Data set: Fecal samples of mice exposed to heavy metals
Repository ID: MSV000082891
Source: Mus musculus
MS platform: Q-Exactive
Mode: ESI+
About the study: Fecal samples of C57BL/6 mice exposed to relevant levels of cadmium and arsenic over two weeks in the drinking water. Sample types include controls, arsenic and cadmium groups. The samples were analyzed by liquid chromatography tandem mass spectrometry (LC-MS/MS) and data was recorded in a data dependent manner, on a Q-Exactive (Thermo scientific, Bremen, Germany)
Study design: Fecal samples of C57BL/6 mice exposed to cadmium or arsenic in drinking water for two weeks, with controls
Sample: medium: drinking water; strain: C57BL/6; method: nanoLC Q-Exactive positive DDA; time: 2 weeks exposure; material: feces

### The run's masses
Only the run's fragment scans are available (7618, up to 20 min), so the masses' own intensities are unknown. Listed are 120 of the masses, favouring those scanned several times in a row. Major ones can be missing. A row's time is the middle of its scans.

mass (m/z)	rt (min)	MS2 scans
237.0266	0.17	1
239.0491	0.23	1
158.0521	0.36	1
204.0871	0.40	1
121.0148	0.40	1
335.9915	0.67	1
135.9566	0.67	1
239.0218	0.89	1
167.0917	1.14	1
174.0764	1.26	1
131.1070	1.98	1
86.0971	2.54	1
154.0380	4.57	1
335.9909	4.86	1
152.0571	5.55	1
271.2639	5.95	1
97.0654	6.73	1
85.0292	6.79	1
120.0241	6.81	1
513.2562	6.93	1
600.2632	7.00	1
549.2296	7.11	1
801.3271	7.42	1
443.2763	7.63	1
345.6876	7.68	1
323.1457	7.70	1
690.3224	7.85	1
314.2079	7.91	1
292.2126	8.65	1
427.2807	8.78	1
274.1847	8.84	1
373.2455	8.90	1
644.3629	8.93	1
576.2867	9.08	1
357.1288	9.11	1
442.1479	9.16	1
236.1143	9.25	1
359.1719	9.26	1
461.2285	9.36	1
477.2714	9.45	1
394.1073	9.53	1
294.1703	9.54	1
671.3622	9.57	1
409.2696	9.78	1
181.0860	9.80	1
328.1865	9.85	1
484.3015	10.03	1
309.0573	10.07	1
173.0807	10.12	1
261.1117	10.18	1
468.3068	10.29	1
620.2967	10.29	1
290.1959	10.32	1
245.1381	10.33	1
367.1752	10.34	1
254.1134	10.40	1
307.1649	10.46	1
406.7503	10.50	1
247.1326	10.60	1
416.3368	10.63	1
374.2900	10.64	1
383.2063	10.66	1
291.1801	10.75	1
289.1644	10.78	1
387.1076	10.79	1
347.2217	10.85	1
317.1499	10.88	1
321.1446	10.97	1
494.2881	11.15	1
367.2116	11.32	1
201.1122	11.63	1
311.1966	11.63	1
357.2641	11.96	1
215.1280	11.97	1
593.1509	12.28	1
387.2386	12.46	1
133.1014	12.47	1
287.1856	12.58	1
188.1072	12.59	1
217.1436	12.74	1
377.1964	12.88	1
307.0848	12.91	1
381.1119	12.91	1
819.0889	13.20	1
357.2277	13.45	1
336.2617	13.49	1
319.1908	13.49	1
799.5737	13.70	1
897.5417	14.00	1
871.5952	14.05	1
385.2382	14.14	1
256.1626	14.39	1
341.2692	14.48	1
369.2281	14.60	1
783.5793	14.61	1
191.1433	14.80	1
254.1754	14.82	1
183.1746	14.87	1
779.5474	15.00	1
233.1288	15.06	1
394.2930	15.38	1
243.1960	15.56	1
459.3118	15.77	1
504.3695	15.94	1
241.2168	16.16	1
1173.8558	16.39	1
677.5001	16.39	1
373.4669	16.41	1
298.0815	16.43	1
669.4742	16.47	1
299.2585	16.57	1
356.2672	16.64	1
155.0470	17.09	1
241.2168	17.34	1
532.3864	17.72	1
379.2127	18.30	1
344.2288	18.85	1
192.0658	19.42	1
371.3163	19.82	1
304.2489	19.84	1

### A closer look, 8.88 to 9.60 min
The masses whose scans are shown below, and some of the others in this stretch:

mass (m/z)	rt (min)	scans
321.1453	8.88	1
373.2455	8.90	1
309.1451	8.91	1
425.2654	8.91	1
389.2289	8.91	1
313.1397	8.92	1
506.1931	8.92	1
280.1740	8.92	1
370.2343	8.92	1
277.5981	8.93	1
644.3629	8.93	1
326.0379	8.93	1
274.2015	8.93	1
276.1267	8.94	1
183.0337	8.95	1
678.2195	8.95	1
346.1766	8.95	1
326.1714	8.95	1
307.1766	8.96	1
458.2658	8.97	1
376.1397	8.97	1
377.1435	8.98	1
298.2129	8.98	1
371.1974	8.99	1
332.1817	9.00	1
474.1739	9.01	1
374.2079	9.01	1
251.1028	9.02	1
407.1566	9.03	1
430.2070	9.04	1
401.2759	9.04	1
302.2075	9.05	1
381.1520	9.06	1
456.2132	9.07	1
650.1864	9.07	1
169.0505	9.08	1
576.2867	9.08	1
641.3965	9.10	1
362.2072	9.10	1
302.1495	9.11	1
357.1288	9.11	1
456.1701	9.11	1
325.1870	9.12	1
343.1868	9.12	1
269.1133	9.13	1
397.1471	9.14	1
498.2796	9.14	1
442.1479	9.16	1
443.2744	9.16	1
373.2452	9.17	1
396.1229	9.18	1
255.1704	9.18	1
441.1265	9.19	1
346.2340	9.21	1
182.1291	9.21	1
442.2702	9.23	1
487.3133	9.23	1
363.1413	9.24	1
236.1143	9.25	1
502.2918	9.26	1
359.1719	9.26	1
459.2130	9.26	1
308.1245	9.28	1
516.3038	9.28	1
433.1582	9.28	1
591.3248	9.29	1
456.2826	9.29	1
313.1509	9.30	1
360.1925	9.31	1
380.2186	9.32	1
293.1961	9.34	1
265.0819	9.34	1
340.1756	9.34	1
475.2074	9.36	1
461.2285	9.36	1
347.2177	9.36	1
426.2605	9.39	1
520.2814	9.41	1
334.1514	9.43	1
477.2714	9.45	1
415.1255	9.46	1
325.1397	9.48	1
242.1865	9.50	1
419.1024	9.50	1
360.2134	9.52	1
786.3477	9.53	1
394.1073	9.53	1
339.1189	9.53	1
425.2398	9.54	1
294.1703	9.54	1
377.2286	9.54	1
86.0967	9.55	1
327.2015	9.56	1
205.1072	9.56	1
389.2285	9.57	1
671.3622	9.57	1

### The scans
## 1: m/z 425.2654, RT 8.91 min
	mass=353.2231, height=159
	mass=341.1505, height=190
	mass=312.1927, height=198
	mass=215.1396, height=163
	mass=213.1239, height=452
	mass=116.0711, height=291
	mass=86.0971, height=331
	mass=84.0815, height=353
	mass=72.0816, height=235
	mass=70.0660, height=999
Likely formula C22H36N2O6 ([M+H]+, ion C22H37N2O6+). Confidence 0.83.
Peaks:
353.2231: C22H29N2O2+
215.1396: C10H19N2O3+
213.1239: C10H17N2O3+
116.0711: C5H10NO2+
86.0971: C5H12N+
84.0815: C5H10N+
72.0816: C4H10N+
70.0660: C4H8N+

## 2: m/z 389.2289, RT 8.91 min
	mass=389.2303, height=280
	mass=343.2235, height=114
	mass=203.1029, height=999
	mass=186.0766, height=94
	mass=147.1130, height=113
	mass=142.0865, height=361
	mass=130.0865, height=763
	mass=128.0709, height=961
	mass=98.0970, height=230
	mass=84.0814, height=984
Likely formula C18H32N2O7 ([M+H]+, ion C18H33N2O7+). Confidence 0.95.
Peaks:
389.2303: C18H33N2O7+ precursor
343.2235: C17H31N2O5+ loss of CH2O2
203.1029: C8H15N2O4+ loss of C10H18O3
186.0766: C8H12NO4+
147.1130: C6H15N2O2+
142.0865: C7H12NO2+
130.0865: C6H12NO2+
128.0709: C6H10NO2+
98.0970: C6H12N+
84.0814: C5H10N+

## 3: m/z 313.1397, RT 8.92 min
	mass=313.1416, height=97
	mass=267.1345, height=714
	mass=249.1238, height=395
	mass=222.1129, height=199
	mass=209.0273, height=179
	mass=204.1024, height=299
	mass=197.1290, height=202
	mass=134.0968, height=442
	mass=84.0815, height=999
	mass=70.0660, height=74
Best ion formula, uncertain: C14H21N2O6+. Confidence 0.58.
Ranked candidates for C14H17NO6 [M+NH4]+:
2-[[(1R)-1-carboxy-2-phenylethyl]amino]pentanedioic acid, O=C(O)CCC(NC(Cc1ccccc1)C(=O)O)C(=O)O, p=0.12
other, p=0.88
Peaks:
313.1416: C14H21N2O6+ precursor
267.1345: C13H19N2O4+ loss of CH2O2
249.1238: C13H17N2O3+ loss of CH2O2 + H2O
222.1129: C12H16NO3+ loss of C2H5NO3
204.1024: C12H14NO2+ loss of C2H7NO4
197.1290: C10H17N2O2+ loss of C4H4O4
134.0968: C9H12N+ loss of C5H9NO6
84.0815: C5H10N+
70.0660: C4H8N+

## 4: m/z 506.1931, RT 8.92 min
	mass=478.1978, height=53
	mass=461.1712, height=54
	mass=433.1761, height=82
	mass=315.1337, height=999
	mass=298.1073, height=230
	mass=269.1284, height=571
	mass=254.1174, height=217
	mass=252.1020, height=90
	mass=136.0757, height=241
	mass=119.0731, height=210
Likely formula C27H27N3O7 ([M+H]+, ion C27H28N3O7+). Confidence 0.98.
Ranked candidates for C27H27N3O7 [M+H]+:
NC1Cc2ccc(O)c(c2)Oc2ccc(cc2)CC(C(=O)O)NC(=O)C(Cc2ccc(O)cc2)NC1=O (in silico), p=0.14
NC1Cc2ccc(cc2)Oc2cc(ccc2O)CC(C(=O)O)N=C(O)C(Cc2ccc(O)cc2)N=C1O (in silico), p=0.03
other, p=0.83
Peaks:
478.1978: C26H28N3O6+ loss of CO
461.1712: C26H25N2O6+ loss of CH3NO
433.1761: C25H25N2O5+ loss of C2H3NO2
315.1337: C14H21NO7+•
298.1073: C14H18O7+•
269.1284: C13H19NO5+•
252.1020: C16H14NO2+
136.0757: C8H10NO+
119.0731: C8H9N+•

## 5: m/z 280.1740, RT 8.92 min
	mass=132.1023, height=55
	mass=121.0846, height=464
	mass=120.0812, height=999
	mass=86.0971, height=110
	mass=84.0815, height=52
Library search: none. Formula: undetermined. Fragments with one fitting formula: 120.0812 C8H10N+, 86.0971 C5H12N+, 84.0815 C5H10N+.

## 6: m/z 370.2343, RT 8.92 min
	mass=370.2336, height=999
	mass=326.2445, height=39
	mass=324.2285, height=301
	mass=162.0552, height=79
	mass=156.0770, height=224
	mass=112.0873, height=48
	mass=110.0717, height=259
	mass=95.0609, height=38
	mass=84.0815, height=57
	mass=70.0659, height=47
Best ion formula, uncertain: C18H32N3O5+. This scan alone may not settle the call. Confidence 0.83.
Peaks:
370.2336: C18H32N3O5+ precursor
326.2445: C17H32N3O3+ loss of CO2
324.2285: C17H30N3O3+ loss of CH2O2
162.0552: C9H8NO2+
156.0770: C6H10N3O2+
112.0873: C5H10N3+
110.0717: C5H8N3+
95.0609: C5H7N2+
84.0815: C5H10N+
70.0659: C4H8N+

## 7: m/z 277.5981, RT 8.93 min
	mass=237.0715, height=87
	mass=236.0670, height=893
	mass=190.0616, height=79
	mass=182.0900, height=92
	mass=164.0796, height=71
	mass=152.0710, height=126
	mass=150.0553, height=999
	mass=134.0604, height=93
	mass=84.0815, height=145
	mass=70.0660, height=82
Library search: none. Formula: undetermined. Fragments with one fitting formula: 70.0660 C4H8N+.

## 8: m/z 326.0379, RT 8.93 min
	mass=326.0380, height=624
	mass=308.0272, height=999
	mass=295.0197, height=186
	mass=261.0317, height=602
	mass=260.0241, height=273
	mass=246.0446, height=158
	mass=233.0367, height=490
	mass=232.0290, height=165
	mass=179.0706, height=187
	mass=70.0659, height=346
[M+H]+ of C11H11N5O3S2, probably Urothion, CSc1c(C(O)CO)sc2nc3nc(N)[nH]c(=O)c3nc12. Confidence 0.75.
Ranked candidates for C11H11N5O3S2 [M+H]+:
Urothion, CSc1c(C(O)CO)sc2nc3nc(N)[nH]c(=O)c3nc12, p=0.75
other, p=0.25
Peaks:
326.0380: C11H12N5O3S2+ precursor
308.0272: C11H10N5O2S2+ loss of H2O
295.0197: C10H9N5O2S2+•
261.0317: C10H7N5O2S+•
260.0241: C10H6N5O2S+
246.0446: C10H8N5OS+ loss of CH4O2S
233.0367: C9H7N5OS+•
232.0290: C9H6N5OS+ loss of C2H6O2S
70.0659: C4H8N+

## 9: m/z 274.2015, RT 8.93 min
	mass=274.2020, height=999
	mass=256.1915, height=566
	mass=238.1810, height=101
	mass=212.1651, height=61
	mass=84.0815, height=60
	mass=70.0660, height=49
Likely formula C14H27NO4 ([M+H]+, ion C14H28NO4+). Confidence 0.94.
Peaks:
274.2020: C14H28NO4+ precursor
256.1915: C14H26NO3+ loss of H2O
238.1810: C14H24NO2+ loss of 2 H2O
212.1651: C12H22NO2+ loss of C2H6O2
84.0815: C5H10N+ loss of C9H18O4
70.0660: C4H8N+

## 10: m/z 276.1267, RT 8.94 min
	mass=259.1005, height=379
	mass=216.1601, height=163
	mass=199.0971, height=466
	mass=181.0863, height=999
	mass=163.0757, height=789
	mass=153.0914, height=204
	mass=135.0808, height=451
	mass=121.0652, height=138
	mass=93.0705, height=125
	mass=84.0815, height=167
Composition C12H22NO4S+; not identified further. Confidence 1.00.
Peaks:
259.1005: C12H19O4S+ loss of NH3
216.1601: C11H22NO3+ loss of COS
199.0971: C10H15O4+ loss of C2H7NS
181.0863: C10H13O3+
163.0757: C10H11O2+
153.0914: C9H13O2+ loss of C3H9NO2S
135.0808: C9H11O+
121.0652: C8H9O+
93.0705: C7H9+ loss of C5H13NO4S

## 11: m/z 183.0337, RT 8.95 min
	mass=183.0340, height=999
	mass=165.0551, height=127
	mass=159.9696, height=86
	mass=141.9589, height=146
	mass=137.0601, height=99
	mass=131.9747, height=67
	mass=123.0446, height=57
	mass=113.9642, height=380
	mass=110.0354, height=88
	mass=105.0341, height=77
Probably not a sample metabolite as such: iron adduct ion, FeC7H13NO+. Confidence 0.76.

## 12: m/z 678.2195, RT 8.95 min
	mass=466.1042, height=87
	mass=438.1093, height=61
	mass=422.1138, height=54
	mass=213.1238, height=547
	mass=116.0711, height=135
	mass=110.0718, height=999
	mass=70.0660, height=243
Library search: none. Candidate ion formulas, none certain: C27H40N3O15S+ 0.24. Fragments with one fitting formula: 116.0711 C5H10NO2+, 110.0718 C5H8N3+, 70.0660 C4H8N+.

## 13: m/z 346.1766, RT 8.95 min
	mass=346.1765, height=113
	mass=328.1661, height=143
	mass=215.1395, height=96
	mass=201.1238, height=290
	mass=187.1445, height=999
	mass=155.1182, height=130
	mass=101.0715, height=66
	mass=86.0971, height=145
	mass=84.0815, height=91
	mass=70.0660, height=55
Likely formula C18H23N3O4 ([M+H]+, ion C18H24N3O4+). Confidence 0.86.
Ranked candidates for C18H23N3O4 [M+H]+:
CC(=O)NC(CCCCNCC(=O)c1c[nH]c2ccccc12)C(=O)O (in silico), p=0.13
other, p=0.87
Peaks:
346.1765: C18H24N3O4+ precursor
328.1661: C18H22N3O3+ loss of H2O
215.1395: C10H19N2O3+ loss of C8H5NO
201.1238: C9H17N2O3+ loss of C9H7NO
187.1445: C9H19N2O2+ loss of C9H5NO2
155.1182: C8H15N2O+ loss of C10H9NO3
101.0715: C4H9N2O+
86.0971: C5H12N+
84.0815: C5H10N+
70.0660: C4H8N+

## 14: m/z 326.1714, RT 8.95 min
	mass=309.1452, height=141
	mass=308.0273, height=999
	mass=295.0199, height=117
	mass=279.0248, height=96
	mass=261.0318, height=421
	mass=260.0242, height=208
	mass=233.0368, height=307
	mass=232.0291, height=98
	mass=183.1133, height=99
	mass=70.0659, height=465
Composition C15H24N3O5+; not identified further. This scan alone may not settle the call. Some main peaks are unassigned, so the spectrum may be mixed.

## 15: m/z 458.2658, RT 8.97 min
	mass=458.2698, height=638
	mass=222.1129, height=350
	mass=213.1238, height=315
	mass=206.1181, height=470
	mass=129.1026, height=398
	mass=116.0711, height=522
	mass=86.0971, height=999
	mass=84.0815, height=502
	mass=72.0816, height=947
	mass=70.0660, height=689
Likely formula C25H35N3O5 ([M+H]+, ion C25H36N3O5+). Confidence 0.77.
Peaks:
458.2698: C25H36N3O5+ precursor
222.1129: C12H16NO3+
213.1238: C10H17N2O3+
206.1181: C12H16NO2+
129.1026: C6H13N2O+
116.0711: C5H10NO2+
86.0971: C5H12N+
84.0815: C5H10N+
72.0816: C4H10N+
70.0660: C4H8N+

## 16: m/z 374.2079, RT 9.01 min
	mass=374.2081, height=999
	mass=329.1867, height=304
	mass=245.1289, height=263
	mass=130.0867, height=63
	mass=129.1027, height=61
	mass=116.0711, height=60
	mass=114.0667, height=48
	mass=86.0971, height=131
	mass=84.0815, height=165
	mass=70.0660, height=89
Best ion formula, uncertain: C20H28N3O4+. Confidence 0.57.
Peaks:
374.2081: C20H28N3O4+ precursor
329.1867: C19H25N2O3+ loss of CH3NO
245.1289: C14H17N2O2+ loss of C6H11NO2
130.0867: C6H12NO2+
129.1027: C6H13N2O+
116.0711: C5H10NO2+
114.0667: C4H8N3O+
86.0971: C5H12N+
84.0815: C5H10N+
70.0660: C4H8N+

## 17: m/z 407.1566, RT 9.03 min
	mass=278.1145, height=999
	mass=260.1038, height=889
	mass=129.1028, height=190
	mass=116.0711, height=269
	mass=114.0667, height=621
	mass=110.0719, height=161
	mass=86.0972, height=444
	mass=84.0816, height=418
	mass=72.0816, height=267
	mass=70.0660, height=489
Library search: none. Candidate ion formulas, none certain: C18H23N4O7+ 0.40. Losses from the precursor: C5H7NO3 to 278.1145. Fragments with one fitting formula: 116.0711 C5H10NO2+, 114.0667 C4H8N3O+, 110.0719 C5H8N3+, 86.0972 C5H12N+, 84.0816 C5H10N+, 72.0816 C4H10N+, 70.0660 C4H8N+.

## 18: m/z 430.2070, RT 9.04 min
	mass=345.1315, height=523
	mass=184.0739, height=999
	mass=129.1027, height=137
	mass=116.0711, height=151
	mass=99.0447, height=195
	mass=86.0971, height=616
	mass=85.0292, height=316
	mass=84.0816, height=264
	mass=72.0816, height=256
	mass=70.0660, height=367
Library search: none. Formula: undetermined. Fragments with one fitting formula: 116.0711 C5H10NO2+, 99.0447 C5H7O2+, 86.0971 C5H12N+, 85.0292 C4H5O2+, 84.0816 C5H10N+, 72.0816 C4H10N+, 70.0660 C4H8N+.

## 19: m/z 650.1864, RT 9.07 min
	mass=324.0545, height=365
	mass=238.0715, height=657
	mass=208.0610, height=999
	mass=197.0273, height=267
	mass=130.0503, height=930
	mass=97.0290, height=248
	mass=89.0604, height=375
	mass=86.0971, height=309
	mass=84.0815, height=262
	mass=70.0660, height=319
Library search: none. Formula: undetermined. Fragments with one fitting formula: 130.0503 C5H8NO3+, 97.0290 C5H5O2+, 89.0604 C4H9O2+, 86.0971 C5H12N+, 84.0815 C5H10N+, 70.0660 C4H8N+.

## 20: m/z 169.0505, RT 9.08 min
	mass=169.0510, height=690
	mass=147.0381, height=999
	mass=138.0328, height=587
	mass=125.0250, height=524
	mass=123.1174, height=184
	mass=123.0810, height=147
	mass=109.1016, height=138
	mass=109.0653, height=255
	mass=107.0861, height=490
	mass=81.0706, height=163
Best ion formula, uncertain: C8H9O4+. This ion alone may not settle the call. Some main peaks are unassigned, so the spectrum may be mixed.

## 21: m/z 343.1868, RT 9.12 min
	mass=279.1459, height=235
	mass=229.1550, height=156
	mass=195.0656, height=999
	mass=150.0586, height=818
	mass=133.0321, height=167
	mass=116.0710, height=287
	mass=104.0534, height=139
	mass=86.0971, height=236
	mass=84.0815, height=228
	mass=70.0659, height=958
Best ion formula, uncertain: C16H27N2O6+. Confidence 0.59.
Peaks:
229.1550: C11H21N2O3+ loss of C5H6O3
195.0656: C10H11O4+ loss of C6H16N2O2
116.0710: C5H10NO2+
86.0971: C5H12N+
84.0815: C5H10N+
70.0659: C4H8N+

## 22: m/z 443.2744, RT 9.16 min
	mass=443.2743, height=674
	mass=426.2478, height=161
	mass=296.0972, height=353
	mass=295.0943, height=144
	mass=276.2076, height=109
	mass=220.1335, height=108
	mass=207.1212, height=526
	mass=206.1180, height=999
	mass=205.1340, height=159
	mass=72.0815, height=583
Best ion formula, uncertain: C25H36N3O4+. The selected precursor is its M+1 isotope peak. Confidence 0.50.

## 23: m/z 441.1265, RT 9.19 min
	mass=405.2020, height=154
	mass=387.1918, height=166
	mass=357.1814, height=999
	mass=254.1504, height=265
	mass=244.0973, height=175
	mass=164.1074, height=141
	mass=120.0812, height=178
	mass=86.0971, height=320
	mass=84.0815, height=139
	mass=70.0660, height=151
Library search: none. Formula: undetermined. Fragments with one fitting formula: 120.0812 C8H10N+, 86.0971 C5H12N+, 84.0815 C5H10N+, 70.0660 C4H8N+.

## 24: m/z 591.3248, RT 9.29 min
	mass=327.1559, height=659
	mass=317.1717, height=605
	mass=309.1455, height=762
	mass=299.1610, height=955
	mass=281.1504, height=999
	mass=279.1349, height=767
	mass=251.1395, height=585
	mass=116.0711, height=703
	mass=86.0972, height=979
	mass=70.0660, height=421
Likely formula C26H46N4O11 ([M+H]+, ion C26H47N4O11+). Confidence 0.74.
Peaks:
327.1559: C15H23N2O6+
317.1717: C14H25N2O6+
309.1455: C15H21N2O5+
299.1610: C14H23N2O5+
281.1504: C14H21N2O4+
279.1349: C14H19N2O4+
251.1395: C13H19N2O3+
116.0711: C5H10NO2+
86.0972: C5H12N+
70.0660: C4H8N+

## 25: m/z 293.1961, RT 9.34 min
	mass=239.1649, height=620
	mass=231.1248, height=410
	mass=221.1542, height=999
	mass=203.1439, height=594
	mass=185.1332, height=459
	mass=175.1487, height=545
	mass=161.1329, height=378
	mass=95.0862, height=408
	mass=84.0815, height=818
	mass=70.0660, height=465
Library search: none. Formula: undetermined. Losses from the precursor: 3 H2O to 239.1649. Fragments with one fitting formula: 84.0815 C5H10N+, 70.0660 C4H8N+.

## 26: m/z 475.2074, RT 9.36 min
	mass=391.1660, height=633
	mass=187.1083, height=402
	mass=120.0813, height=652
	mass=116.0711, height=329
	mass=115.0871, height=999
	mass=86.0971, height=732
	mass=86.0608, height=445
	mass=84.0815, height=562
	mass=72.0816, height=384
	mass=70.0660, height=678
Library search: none. Candidate ion formulas, none certain: C24H31N2O8+ 0.31. Fragments with one fitting formula: 120.0813 C8H10N+, 116.0711 C5H10NO2+, 115.0871 C5H11N2O+, 86.0971 C5H12N+, 86.0608 C4H8NO+, 84.0815 C5H10N+, 72.0816 C4H10N+, 70.0660 C4H8N+.

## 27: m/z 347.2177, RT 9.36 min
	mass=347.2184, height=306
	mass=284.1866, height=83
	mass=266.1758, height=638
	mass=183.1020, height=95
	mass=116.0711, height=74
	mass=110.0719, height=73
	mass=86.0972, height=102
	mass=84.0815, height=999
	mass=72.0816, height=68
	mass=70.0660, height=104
Likely formula C16H30N2O6 ([M+H]+, ion C16H31N2O6+). Confidence 0.85.
Peaks:
347.2184: C16H31N2O6+ precursor
284.1866: C15H26NO4+ loss of CH5NO2
266.1758: C15H24NO3+
183.1020: C10H15O3+ loss of C6H16N2O3
116.0711: C5H10NO2+
86.0972: C5H12N+
84.0815: C5H10N+
72.0816: C4H10N+
70.0660: C4H8N+

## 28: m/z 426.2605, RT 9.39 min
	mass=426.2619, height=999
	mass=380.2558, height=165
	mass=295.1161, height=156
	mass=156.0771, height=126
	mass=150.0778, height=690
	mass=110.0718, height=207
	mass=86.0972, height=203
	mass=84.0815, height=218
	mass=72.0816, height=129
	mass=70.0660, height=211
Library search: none. Formula: undetermined. Losses from the precursor: CH2O2 to 380.2558. Fragments with one fitting formula: 156.0771 C6H10N3O2+, 110.0718 C5H8N3+, 86.0972 C5H12N+, 84.0815 C5H10N+, 72.0816 C4H10N+, 70.0660 C4H8N+.

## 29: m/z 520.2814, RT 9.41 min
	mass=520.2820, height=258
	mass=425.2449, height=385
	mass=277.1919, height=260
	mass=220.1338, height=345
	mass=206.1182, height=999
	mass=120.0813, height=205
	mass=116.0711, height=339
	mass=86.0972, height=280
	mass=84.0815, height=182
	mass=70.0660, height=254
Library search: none. Candidate ion formulas, none certain: C30H38N3O5+ 0.27. Fragments with one fitting formula: 120.0813 C8H10N+, 116.0711 C5H10NO2+, 86.0972 C5H12N+, 84.0815 C5H10N+, 70.0660 C4H8N+.

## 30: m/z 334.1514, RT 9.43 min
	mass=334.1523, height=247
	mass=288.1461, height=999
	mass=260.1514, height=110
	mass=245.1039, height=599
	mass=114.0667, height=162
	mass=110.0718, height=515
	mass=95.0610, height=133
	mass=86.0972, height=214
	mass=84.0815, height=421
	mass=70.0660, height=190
Best ion formula, uncertain: C15H20N5O4+. Confidence 0.60.
Peaks:
334.1523: C15H20N5O4+ precursor
288.1461: C14H18N5O2+ loss of CH2O2
260.1514: C13H18N5O+ loss of C2H2O3
245.1039: C12H13N4O2+ loss of C3H7NO2
114.0667: C4H8N3O+
110.0718: C5H8N3+
95.0610: C5H7N2+
86.0972: C5H12N+
84.0815: C5H10N+
70.0660: C4H8N+

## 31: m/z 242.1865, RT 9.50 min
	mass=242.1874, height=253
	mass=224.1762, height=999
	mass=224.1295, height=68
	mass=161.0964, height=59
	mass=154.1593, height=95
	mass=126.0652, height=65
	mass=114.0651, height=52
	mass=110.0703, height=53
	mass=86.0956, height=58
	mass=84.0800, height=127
Best ion formula, uncertain: C12H24N3O2+. This spectrum alone may not be enough to confirm it. Confidence 0.68.
Peaks:
242.1874: C12H24N3O2+ precursor
224.1762: C12H22N3O+ loss of H2O
154.1593: C10H20N+ loss of C2H4N2O2

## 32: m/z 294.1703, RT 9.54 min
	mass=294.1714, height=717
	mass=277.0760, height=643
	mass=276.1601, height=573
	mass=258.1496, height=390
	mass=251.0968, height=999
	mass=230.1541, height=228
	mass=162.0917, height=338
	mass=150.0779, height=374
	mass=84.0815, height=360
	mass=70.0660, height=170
Composition C16H24NO4+; not identified further. Confidence 1.00.
Peaks:
294.1714: C16H24NO4+ precursor
276.1601: C16H22NO3+ loss of H2O
258.1496: C16H20NO2+ loss of 2 H2O
230.1541: C15H20NO+ loss of CH2O2 + H2O
162.0917: C10H12NO+ loss of C6H12O3
84.0815: C5H10N+
70.0660: C4H8N+

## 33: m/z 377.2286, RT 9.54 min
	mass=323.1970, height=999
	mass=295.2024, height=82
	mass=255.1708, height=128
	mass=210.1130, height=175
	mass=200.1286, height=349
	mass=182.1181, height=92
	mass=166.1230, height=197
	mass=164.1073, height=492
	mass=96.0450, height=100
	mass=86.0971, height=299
Likely formula C17H32N2O7 ([M+H]+, ion C17H33N2O7+). Confidence 0.89.
Peaks:
323.1970: C17H27N2O4+ loss of 3 H2O
295.2024: C16H27N2O3+
255.1708: C13H23N2O3+ loss of C4H10O4
200.1286: C10H18NO3+ loss of C7H15NO4
182.1181: C10H16NO2+ loss of C7H17NO5
166.1230: C10H16NO+
164.1073: C10H14NO+
96.0450: C5H6NO+
86.0971: C5H12N+

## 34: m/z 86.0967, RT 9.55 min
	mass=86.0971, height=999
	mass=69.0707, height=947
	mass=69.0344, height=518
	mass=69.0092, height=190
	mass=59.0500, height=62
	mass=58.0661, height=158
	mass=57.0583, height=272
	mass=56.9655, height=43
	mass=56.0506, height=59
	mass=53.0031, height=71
Best ion formula, uncertain: C5H12N+. Possibly formed in the source. Confidence 0.87.
Peaks:
86.0971: C5H12N+ precursor
69.0707: C5H9+ loss of NH3
58.0661: C3H8N+ loss of C2H4
56.0506: C3H6N+ loss of C2H6

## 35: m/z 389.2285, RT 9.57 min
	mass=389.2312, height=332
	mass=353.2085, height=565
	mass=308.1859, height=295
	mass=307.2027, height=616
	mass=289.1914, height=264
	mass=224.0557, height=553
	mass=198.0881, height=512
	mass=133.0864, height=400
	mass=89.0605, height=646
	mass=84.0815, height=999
Likely formula C18H32N2O7 ([M+H]+, ion C18H33N2O7+). This scan alone may not settle the call. Confidence 0.85.
Peaks:
389.2312: C18H33N2O7+ precursor
353.2085: C18H29N2O5+ loss of 2 H2O
308.1859: C17H26NO4+
307.2027: C17H27N2O3+
289.1914: C17H25N2O2+
133.0864: C6H13O3+
89.0605: C4H9O2+
84.0815: C5H10N+

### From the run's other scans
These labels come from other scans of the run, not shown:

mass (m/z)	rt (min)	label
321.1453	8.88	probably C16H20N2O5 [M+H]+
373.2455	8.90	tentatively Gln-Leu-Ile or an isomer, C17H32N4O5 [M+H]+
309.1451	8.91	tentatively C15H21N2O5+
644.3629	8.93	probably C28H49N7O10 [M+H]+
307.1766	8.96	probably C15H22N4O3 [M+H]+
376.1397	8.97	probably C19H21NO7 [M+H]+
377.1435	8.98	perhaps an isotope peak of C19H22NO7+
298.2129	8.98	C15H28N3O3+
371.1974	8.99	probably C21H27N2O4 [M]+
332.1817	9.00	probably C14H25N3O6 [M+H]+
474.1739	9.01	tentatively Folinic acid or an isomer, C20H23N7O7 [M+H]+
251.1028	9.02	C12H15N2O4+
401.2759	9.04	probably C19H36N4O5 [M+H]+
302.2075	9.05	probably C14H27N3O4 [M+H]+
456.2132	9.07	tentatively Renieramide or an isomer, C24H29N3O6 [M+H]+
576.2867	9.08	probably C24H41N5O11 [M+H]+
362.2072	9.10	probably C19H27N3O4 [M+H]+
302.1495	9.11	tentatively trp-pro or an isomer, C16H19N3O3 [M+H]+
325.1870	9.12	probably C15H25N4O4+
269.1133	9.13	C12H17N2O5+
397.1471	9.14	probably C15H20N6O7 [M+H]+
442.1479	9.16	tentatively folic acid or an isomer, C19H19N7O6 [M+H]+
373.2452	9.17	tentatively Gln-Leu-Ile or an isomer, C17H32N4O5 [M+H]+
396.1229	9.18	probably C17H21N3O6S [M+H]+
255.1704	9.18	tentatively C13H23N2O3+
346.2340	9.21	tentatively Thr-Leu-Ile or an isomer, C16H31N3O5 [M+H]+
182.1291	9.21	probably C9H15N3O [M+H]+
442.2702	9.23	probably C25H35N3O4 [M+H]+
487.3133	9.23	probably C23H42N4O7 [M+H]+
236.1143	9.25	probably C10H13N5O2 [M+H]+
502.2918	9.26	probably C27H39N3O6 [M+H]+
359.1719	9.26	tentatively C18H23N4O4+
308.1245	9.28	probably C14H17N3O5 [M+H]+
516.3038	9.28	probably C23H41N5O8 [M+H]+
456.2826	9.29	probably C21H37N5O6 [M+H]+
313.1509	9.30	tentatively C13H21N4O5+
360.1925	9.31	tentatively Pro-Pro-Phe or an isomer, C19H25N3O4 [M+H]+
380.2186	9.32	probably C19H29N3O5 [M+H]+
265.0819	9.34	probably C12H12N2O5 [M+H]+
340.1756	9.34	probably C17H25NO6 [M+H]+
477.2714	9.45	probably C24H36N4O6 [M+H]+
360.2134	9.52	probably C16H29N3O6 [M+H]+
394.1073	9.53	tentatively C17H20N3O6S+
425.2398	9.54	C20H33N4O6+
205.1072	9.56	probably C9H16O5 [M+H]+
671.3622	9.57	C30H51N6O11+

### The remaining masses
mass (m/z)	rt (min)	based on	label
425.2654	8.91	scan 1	probably C22H36N2O6 [M+H]+
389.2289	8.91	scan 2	probably C18H32N2O7 [M+H]+
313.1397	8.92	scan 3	tentatively C14H21N2O6+
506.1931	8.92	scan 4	probably C27H27N3O7 [M+H]+
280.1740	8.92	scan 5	unlabelled
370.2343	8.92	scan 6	tentatively C18H32N3O5+
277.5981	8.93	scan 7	unlabelled
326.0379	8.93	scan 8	likely Urothion, C11H11N5O3S2 [M+H]+
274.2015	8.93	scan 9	probably C14H27NO4 [M+H]+
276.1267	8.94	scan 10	C12H22NO4S+
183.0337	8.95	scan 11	probably an iron adduct ion
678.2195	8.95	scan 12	unlabelled
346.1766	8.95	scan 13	probably C18H23N3O4 [M+H]+
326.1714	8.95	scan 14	probably C15H24N3O5+ (the spectrum may be mixed)
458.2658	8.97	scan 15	probably C25H35N3O5 [M+H]+
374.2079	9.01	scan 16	tentatively C20H28N3O4+
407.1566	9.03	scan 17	unlabelled
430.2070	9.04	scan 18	unlabelled
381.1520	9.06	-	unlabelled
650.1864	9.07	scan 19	unlabelled
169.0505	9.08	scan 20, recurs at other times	tentatively C8H9O4+ (the spectrum may be mixed) (perhaps background, or a peak's tail)
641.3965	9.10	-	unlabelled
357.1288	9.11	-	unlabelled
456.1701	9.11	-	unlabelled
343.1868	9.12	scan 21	tentatively C16H27N2O6+
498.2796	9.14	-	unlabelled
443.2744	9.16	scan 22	perhaps an isotope peak of C25H36N3O4+
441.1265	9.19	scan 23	unlabelled
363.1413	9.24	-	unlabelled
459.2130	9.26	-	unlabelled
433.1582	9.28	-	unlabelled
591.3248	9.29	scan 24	probably C26H46N4O11 [M+H]+
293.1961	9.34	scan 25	unlabelled
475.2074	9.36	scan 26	unlabelled
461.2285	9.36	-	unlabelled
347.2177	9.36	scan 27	probably C16H30N2O6 [M+H]+
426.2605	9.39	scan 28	unlabelled
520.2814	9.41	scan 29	unlabelled
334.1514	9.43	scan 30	tentatively C15H20N5O4+
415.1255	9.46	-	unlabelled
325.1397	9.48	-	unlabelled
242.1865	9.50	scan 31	tentatively C12H24N3O2+
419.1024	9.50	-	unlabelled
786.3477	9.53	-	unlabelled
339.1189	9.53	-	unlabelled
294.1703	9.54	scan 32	C16H24NO4+
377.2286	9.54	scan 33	probably C17H32N2O7 [M+H]+
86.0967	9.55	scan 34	tentatively C5H12N+
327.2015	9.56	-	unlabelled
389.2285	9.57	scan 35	probably C18H32N2O7 [M+H]+